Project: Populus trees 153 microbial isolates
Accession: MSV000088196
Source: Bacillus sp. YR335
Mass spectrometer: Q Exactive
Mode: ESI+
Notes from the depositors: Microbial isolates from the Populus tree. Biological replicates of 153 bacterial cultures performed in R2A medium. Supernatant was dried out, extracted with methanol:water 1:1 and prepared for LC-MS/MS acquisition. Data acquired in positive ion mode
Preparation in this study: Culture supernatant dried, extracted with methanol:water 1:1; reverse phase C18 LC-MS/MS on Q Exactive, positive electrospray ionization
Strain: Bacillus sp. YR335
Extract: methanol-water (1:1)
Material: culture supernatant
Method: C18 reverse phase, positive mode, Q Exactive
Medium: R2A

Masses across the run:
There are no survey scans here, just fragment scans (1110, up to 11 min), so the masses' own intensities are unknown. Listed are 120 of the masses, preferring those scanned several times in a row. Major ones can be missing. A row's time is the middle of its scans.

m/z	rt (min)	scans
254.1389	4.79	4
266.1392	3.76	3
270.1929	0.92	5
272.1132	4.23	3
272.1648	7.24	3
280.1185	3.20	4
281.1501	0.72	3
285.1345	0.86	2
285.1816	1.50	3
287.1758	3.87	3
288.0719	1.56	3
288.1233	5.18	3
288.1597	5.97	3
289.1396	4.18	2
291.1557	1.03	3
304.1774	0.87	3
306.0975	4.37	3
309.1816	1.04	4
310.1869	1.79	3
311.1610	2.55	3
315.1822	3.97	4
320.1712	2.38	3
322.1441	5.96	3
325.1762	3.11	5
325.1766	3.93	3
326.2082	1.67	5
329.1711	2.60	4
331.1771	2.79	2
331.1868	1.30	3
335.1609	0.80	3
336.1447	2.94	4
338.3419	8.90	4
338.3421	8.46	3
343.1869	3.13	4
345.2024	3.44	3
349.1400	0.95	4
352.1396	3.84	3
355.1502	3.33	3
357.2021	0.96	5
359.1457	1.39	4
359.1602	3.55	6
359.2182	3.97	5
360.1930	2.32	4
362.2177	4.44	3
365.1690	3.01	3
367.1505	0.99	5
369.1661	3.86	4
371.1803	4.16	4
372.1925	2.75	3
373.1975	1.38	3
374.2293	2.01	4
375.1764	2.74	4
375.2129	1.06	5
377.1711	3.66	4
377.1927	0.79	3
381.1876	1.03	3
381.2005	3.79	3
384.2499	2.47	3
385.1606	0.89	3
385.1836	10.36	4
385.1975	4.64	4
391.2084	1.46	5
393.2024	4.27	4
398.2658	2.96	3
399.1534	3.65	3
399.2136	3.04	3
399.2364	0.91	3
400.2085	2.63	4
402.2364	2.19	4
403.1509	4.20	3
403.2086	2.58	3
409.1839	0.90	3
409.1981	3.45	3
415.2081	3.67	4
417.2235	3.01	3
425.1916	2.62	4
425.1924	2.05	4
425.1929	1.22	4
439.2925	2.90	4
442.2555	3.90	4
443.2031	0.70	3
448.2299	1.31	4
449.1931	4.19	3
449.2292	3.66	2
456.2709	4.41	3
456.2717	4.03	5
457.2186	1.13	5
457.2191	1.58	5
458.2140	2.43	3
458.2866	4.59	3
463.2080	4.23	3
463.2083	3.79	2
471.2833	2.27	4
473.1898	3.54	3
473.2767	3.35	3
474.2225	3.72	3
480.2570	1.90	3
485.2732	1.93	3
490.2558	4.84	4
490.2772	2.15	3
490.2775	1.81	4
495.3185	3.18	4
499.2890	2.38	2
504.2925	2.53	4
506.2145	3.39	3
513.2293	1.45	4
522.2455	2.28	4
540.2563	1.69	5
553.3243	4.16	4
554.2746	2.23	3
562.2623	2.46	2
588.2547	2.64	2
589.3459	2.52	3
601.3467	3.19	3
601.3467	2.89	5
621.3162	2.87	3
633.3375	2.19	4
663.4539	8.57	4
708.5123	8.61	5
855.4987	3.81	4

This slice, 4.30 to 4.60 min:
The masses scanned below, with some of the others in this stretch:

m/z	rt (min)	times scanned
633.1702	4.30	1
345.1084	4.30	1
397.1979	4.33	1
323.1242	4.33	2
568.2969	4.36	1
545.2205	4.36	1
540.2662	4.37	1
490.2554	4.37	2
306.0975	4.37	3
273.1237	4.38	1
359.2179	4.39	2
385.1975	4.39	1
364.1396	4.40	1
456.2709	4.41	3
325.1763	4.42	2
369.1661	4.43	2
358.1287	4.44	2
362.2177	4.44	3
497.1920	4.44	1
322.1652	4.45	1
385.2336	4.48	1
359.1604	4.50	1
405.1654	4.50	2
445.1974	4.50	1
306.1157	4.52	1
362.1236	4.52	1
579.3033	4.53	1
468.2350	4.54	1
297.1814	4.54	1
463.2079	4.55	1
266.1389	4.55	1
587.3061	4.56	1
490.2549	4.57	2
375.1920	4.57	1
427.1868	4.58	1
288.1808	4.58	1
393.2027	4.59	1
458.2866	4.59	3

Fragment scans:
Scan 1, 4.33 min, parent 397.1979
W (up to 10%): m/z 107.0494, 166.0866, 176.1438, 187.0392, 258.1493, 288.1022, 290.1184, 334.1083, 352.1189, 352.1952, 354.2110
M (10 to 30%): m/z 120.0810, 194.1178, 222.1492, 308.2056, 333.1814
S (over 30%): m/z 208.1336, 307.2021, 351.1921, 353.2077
Precursor loses CO2 to 353.2077, CH2O2 to 351.1921, CH2O2 + H2O to 333.1814, C8H13NO5 to 194.1178. Ranked ion formulas (unconfirmed): C19H29N2O7+ 0.72. Top candidate: [M+H]+ of C19H28N2O7. Under C19H29N2O7+: assigned product ions: 353.2077 C18H29N2O5+, 351.1921 C18H27N2O5+, 333.1814 C18H25N2O4+, 307.2021 C17H27N2O3+, 258.1493 C16H20NO2+, 222.1492 C13H20NO2+, 208.1336 C12H18NO2+, 194.1178 C11H16NO2+, 166.0866 C9H12NO2+, 107.0494 C7H7O+.

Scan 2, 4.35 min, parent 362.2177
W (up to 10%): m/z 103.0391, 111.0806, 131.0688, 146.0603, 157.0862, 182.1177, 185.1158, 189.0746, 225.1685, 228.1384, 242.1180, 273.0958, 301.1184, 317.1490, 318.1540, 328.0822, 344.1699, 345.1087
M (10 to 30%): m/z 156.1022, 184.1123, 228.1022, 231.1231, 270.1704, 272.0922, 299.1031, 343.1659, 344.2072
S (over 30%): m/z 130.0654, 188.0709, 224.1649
C17H32NO7+; most likely C17H31NO7 as [M+H]+. No structure assigned. Class: Carboxylic acids and derivatives.
Peak assignments: 344.2072 C17H30NO6+ (H2O lost); 318.1540 C14H24NO7+ (C3H8 lost); 270.1704 C14H24NO4+ (C3H8O3 lost); 231.1231 C11H19O5+; 228.1384 C15H18NO+; 224.1649 C13H22NO2+; 188.0709 C11H10NO2+; 184.1123 C13H14N+; 156.1022 C8H14NO2+; 146.0603 C9H8NO+; 130.0654 C9H8N+; 111.0806 C7H11O+; 103.0391 C4H7O3+

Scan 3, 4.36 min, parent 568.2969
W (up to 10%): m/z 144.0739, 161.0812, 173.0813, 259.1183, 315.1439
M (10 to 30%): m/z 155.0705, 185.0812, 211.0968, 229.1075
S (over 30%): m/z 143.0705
C25H46NO13+; most likely C25H42O13 as [M+NH4]+. No structure assigned.
Peak assignments: 259.1183 C12H19O6+; 229.1075 C11H17O5+; 211.0968 C11H15O4+; 185.0812 C9H13O4+; 173.0813 C8H13O4+; 161.0812 C7H13O4+; 155.0705 C8H11O3+; 143.0705 C7H11O3+

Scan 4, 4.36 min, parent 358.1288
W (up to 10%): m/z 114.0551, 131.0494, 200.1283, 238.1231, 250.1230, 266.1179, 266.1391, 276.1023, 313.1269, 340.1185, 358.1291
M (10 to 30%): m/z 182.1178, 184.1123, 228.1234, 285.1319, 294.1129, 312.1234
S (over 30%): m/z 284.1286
C19H20NO6+; most likely C19H19NO6 as [M+H]+. No structure assigned.
Peak assignments: 358.1291 C19H20NO6+ precursor; 340.1185 C19H18NO5+ (H2O lost); 312.1234 C18H18NO4+ (CH2O2 lost); 294.1129 C18H16NO3+ (CH2O2 + H2O lost); 284.1286 C17H18NO3+ (C2H2O3 lost); 276.1023 C18H14NO2+; 266.1179 C17H16NO2+ (C2H4O4 lost); 250.1230 C17H16NO+; 238.1231 C16H16NO+; 184.1123 C13H14N+

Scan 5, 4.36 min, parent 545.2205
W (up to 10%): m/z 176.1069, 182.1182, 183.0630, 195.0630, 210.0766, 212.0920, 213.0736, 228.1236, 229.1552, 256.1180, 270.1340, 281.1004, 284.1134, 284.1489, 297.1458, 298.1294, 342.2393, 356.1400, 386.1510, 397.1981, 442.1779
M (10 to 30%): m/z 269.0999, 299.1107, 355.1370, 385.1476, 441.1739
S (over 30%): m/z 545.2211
No annotation.

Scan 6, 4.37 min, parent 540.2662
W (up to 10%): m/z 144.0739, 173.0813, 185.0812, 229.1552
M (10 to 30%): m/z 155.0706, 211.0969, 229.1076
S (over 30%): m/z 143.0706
Low-mass fragments fit 155.0706 C8H11O3+, 143.0706 C7H11O3+.

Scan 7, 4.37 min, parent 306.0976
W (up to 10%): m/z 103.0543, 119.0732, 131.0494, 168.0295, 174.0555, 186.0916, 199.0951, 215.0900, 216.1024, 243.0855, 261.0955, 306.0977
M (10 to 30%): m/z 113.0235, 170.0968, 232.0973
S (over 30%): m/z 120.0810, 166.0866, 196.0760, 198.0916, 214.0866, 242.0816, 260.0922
The ion is C15H16NO6+. Class: Carboxylic acids and derivatives.
Peak assignments: 306.0977 C15H16NO6+ precursor; 260.0922 C14H14NO4+ (CH2O2 lost); 242.0816 C14H12NO3+ (CH2O2 + H2O lost); 232.0973 C13H14NO3+ (C2H2O3 lost); 216.1024 C13H14NO2+ (C2H2O4 lost); 214.0866 C13H12NO2+ (C2H4O4 lost); 198.0916 C13H12NO+; 196.0760 C13H10NO+; 186.0916 C12H12NO+; 170.0968 C12H12N+; 168.0295 C7H6NO4+; 166.0866 C9H12NO2+; 131.0494 C9H7O+; 113.0235 C5H5O3+; 103.0543 C8H7+

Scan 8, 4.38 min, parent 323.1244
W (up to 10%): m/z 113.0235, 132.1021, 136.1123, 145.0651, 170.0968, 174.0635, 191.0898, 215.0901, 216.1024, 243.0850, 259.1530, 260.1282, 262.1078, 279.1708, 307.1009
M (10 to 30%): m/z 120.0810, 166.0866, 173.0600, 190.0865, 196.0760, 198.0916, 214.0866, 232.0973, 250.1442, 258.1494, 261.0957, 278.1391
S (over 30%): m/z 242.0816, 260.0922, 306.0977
C15H19N2O6+; most likely C15H15NO6 as [M+NH4]+. No structure assigned. Class: Carboxylic acids and derivatives.
Peak assignments: 306.0977 C15H16NO6+ (NH3 lost); 260.0922 C14H14NO4+ (CH5NO2 lost); 242.0816 C14H12NO3+; 232.0973 C13H14NO3+ (C2H5NO3 lost); 214.0866 C13H12NO2+; 198.0916 C13H12NO+; 196.0760 C13H10NO+; 190.0865 C11H12NO2+; 173.0600 C11H9O2+; 170.0968 C12H12N+; 166.0866 C9H12NO2+; 145.0651 C10H9O+; 136.1123 C9H14N+; 132.1021 C6H14NO2+; 113.0235 C5H5O3+

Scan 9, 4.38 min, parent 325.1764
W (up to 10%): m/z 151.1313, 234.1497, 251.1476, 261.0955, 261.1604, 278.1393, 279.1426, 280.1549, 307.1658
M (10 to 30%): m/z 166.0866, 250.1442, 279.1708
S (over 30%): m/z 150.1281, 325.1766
The ion is C16H25N2O5+. Class: Carboxylic acids and derivatives.
Peak assignments: 325.1766 C16H25N2O5+ precursor; 307.1658 C16H23N2O4+ (H2O lost); 279.1708 C15H23N2O3+ (CH2O2 lost); 278.1393 C15H20NO4+ (CH5NO lost); 261.1604 C15H21N2O2+ (CH2O2 + H2O lost); 250.1442 C14H20NO3+ (C2H5NO2 lost); 166.0866 C9H12NO2+; 150.1281 C10H16N+

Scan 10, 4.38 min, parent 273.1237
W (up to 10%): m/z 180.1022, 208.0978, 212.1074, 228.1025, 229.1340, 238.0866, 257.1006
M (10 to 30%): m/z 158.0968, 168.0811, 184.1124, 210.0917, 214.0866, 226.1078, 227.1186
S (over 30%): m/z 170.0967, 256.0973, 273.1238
C15H17N2O3+; most likely C15H16N2O3 as [M+H]+. No structure assigned.
Peak assignments: 273.1238 C15H17N2O3+ precursor; 256.0973 C15H14NO3+ (NH3 lost); 229.1340 C14H17N2O+ (CO2 lost); 227.1186 C14H15N2O+ (CH2O2 lost); 214.0866 C13H12NO2+ (C2H5NO lost); 212.1074 C14H14NO+ (CH3NO2 lost); 210.0917 C14H12NO+ (CH5NO2 lost); 184.1124 C13H14N+ (C2H3NO3 lost); 170.0967 C12H12N+; 168.0811 C12H10N+; 158.0968 C11H12N+

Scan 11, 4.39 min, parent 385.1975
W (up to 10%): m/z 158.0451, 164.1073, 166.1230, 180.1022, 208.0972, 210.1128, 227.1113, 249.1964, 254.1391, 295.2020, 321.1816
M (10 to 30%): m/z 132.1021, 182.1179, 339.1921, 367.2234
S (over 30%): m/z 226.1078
C18H29N2O7+; most likely C18H28N2O7 as [M+H]+. No structure assigned. Class: Carboxylic acids and derivatives.
Peak assignments: 339.1921 C17H27N2O5+ (CH2O2 lost); 295.2020 C16H27N2O3+ (C2H2O4 lost); 254.1391 C13H20NO4+; 249.1964 C15H25N2O+; 226.1078 C11H16NO4+; 210.1128 C11H16NO3+; 208.0972 C11H14NO3+; 182.1179 C10H16NO2+; 180.1022 C10H14NO2+; 166.1230 C10H16NO+; 164.1073 C10H14NO+; 158.0451 C6H8NO4+; 132.1021 C6H14NO2+

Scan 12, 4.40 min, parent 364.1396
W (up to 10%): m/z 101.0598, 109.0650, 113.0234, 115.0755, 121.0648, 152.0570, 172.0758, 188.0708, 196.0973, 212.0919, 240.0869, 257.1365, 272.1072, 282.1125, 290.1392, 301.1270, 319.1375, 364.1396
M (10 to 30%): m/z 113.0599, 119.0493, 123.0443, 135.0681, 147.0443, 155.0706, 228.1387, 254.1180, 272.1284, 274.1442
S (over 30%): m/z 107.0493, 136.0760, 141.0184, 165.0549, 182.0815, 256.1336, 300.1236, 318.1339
The ion is C18H22NO7+. Class: Carboxylic acids and derivatives.
Peak assignments: 364.1396 C18H22NO7+ precursor; 318.1339 C17H20NO5+ (CH2O2 lost); 300.1236 C17H18NO4+ (CH2O2 + H2O lost); 290.1392 C16H20NO4+ (C2H2O3 lost); 282.1125 C17H16NO3+; 274.1442 C16H20NO3+ (C2H2O4 lost); 272.1284 C16H18NO3+ (C2H4O4 lost); 256.1336 C16H18NO2+; 254.1180 C16H16NO2+; 240.0869 C11H14NO5+; 228.1387 C15H18NO+; 212.0919 C10H14NO4+; 196.0973 C10H14NO3+; 188.0708 C11H10NO2+; 182.0815 C9H12NO3+; 172.0758 C11H10NO+; 165.0549 C9H9O3+; 155.0706 C8H11O3+; 147.0443 C9H7O2+; 141.0184 C6H5O4+; 136.0760 C8H10NO+; 135.0681 C8H9NO+•; 123.0443 C7H7O2+; 121.0648 C8H9O+; 119.0493 C8H7O+; 115.0755 C6H11O2+; 113.0599 C6H9O2+; 113.0234 C5H5O3+; 109.0650 C7H9O+; 107.0493 C7H7O+; 101.0598 C5H9O2+

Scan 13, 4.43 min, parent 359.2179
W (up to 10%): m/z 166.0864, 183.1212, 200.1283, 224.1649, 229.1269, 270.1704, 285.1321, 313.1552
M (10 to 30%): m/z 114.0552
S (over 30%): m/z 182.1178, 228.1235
C17H31N2O6+; most likely C17H30N2O6 as [M+H]+. No structure assigned. Class: Carboxylic acids and derivatives.
Peak assignments: 270.1704 C14H24NO4+ (C3H7NO2 lost); 228.1235 C11H18NO4+; 224.1649 C13H22NO2+; 200.1283 C10H18NO3+; 182.1178 C10H16NO2+; 166.0864 C9H12NO2+; 114.0552 C5H8NO2+

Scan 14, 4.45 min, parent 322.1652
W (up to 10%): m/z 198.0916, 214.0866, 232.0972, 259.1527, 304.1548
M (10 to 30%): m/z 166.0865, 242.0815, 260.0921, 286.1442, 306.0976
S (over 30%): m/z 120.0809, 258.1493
C17H24NO5+; most likely C17H23NO5 as [M+H]+. No structure assigned.
Peak assignments: 304.1548 C17H22NO4+ (H2O lost); 286.1442 C17H20NO3+ (2 H2O lost); 260.0921 C14H14NO4+; 258.1493 C16H20NO2+ (CH2O2 + H2O lost); 242.0815 C14H12NO3+; 166.0865 C9H12NO2+

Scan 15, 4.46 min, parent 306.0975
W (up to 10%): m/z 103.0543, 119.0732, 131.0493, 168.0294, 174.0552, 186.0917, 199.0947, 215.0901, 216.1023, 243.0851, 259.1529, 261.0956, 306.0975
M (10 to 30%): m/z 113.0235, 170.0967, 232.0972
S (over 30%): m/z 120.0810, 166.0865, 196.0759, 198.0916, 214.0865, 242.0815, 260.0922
Comes out with scan 8, and the two masses fit one molecule, C15H15NO6, as [M+NH4]+ there and [M+H]+ here. That would make the ion C15H16NO6+.
Peak assignments: 306.0975 C15H16NO6+ precursor; 260.0922 C14H14NO4+ (CH2O2 lost); 242.0815 C14H12NO3+ (CH2O2 + H2O lost); 232.0972 C13H14NO3+ (C2H2O3 lost); 216.1023 C13H14NO2+ (C2H2O4 lost); 214.0865 C13H12NO2+ (C2H4O4 lost); 198.0916 C13H12NO+; 196.0759 C13H10NO+; 186.0917 C12H12NO+; 170.0967 C12H12N+; 168.0294 C7H6NO4+; 166.0865 C9H12NO2+; 131.0493 C9H7O+; 113.0235 C5H5O3+; 103.0543 C8H7+

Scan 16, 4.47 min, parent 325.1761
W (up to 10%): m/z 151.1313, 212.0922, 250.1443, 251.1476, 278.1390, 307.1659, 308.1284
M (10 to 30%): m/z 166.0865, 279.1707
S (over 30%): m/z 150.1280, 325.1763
The ion is C16H25N2O5+. Class: Carboxylic acids and derivatives.
Peak assignments: 325.1763 C16H25N2O5+ precursor; 307.1659 C16H23N2O4+ (H2O lost); 279.1707 C15H23N2O3+ (CH2O2 lost); 278.1390 C15H20NO4+ (CH5NO lost); 250.1443 C14H20NO3+ (C2H5NO2 lost); 212.0922 C10H14NO4+; 166.0865 C9H12NO2+; 150.1280 C10H16N+

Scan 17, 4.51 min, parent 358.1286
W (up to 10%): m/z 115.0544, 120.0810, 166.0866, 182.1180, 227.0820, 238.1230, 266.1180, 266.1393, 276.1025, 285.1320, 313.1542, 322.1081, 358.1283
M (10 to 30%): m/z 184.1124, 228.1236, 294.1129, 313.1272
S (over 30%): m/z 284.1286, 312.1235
C19H20NO6+; most likely C19H19NO6 as [M+H]+. No structure assigned.
Peak assignments: 358.1283 C19H20NO6+ precursor; 322.1081 C19H16NO4+ (2 H2O lost); 312.1235 C18H18NO4+ (CH2O2 lost); 294.1129 C18H16NO3+ (CH2O2 + H2O lost); 284.1286 C17H18NO3+ (C2H2O3 lost); 266.1180 C17H16NO2+ (C2H4O4 lost); 238.1230 C16H16NO+; 184.1124 C13H14N+; 166.0866 C9H12NO2+; 115.0544 C9H7+

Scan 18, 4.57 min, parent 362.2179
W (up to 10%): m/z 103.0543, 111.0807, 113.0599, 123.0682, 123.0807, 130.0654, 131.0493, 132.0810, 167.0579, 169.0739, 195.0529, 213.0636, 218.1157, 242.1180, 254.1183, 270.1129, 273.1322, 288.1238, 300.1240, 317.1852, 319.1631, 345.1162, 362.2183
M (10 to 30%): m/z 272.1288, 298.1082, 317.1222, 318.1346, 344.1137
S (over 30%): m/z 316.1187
Tentative composition C17H32NO7+. A better scan would help confirm this. Much of the strong signal is not assigned to this ion.

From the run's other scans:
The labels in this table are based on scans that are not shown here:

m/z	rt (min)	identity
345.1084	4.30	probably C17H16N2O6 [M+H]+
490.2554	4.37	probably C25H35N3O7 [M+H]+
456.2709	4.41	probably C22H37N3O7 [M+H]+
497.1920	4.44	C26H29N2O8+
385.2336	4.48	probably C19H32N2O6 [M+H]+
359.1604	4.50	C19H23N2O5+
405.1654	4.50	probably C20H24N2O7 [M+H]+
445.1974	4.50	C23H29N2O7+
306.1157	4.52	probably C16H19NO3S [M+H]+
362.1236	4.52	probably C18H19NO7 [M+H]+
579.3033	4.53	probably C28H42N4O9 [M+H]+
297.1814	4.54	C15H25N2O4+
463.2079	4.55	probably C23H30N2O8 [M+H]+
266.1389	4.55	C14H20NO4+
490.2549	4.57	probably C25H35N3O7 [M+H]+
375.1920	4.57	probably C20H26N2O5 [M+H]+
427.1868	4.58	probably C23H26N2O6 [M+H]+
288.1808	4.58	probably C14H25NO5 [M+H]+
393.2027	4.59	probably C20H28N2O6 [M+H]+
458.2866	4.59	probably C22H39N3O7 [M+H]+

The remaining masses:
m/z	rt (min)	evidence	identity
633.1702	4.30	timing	probably [2M+Na]+ of the molecule that gives 323.1242 (C15H15NO6)
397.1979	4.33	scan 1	unlabelled
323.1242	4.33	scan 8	probably C15H15NO6 [M+NH4]+
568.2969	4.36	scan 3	probably C25H42O13 [M+NH4]+
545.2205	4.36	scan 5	unlabelled
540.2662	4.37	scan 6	unlabelled
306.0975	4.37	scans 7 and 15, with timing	probably [M+H]+ of the molecule that gives 323.1242 (C15H15NO6)
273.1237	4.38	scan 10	probably C15H16N2O3 [M+H]+
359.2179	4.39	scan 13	probably C17H30N2O6 [M+H]+
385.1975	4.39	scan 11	probably C18H28N2O7 [M+H]+
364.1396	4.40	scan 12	C18H22NO7+
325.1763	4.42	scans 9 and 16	C16H25N2O5+
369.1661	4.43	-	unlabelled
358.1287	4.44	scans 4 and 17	probably C19H19NO6 [M+H]+
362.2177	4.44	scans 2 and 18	probably C17H31NO7 [M+H]+
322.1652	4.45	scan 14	probably C17H23NO5 [M+H]+
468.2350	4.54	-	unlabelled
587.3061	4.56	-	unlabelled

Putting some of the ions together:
- At 4.33 min, 3 masses probably come from one molecule, C15H15NO6: 323.1242 [M+NH4]+, 306.0975 [M+H]+ and 633.1702 [2M+Na]+.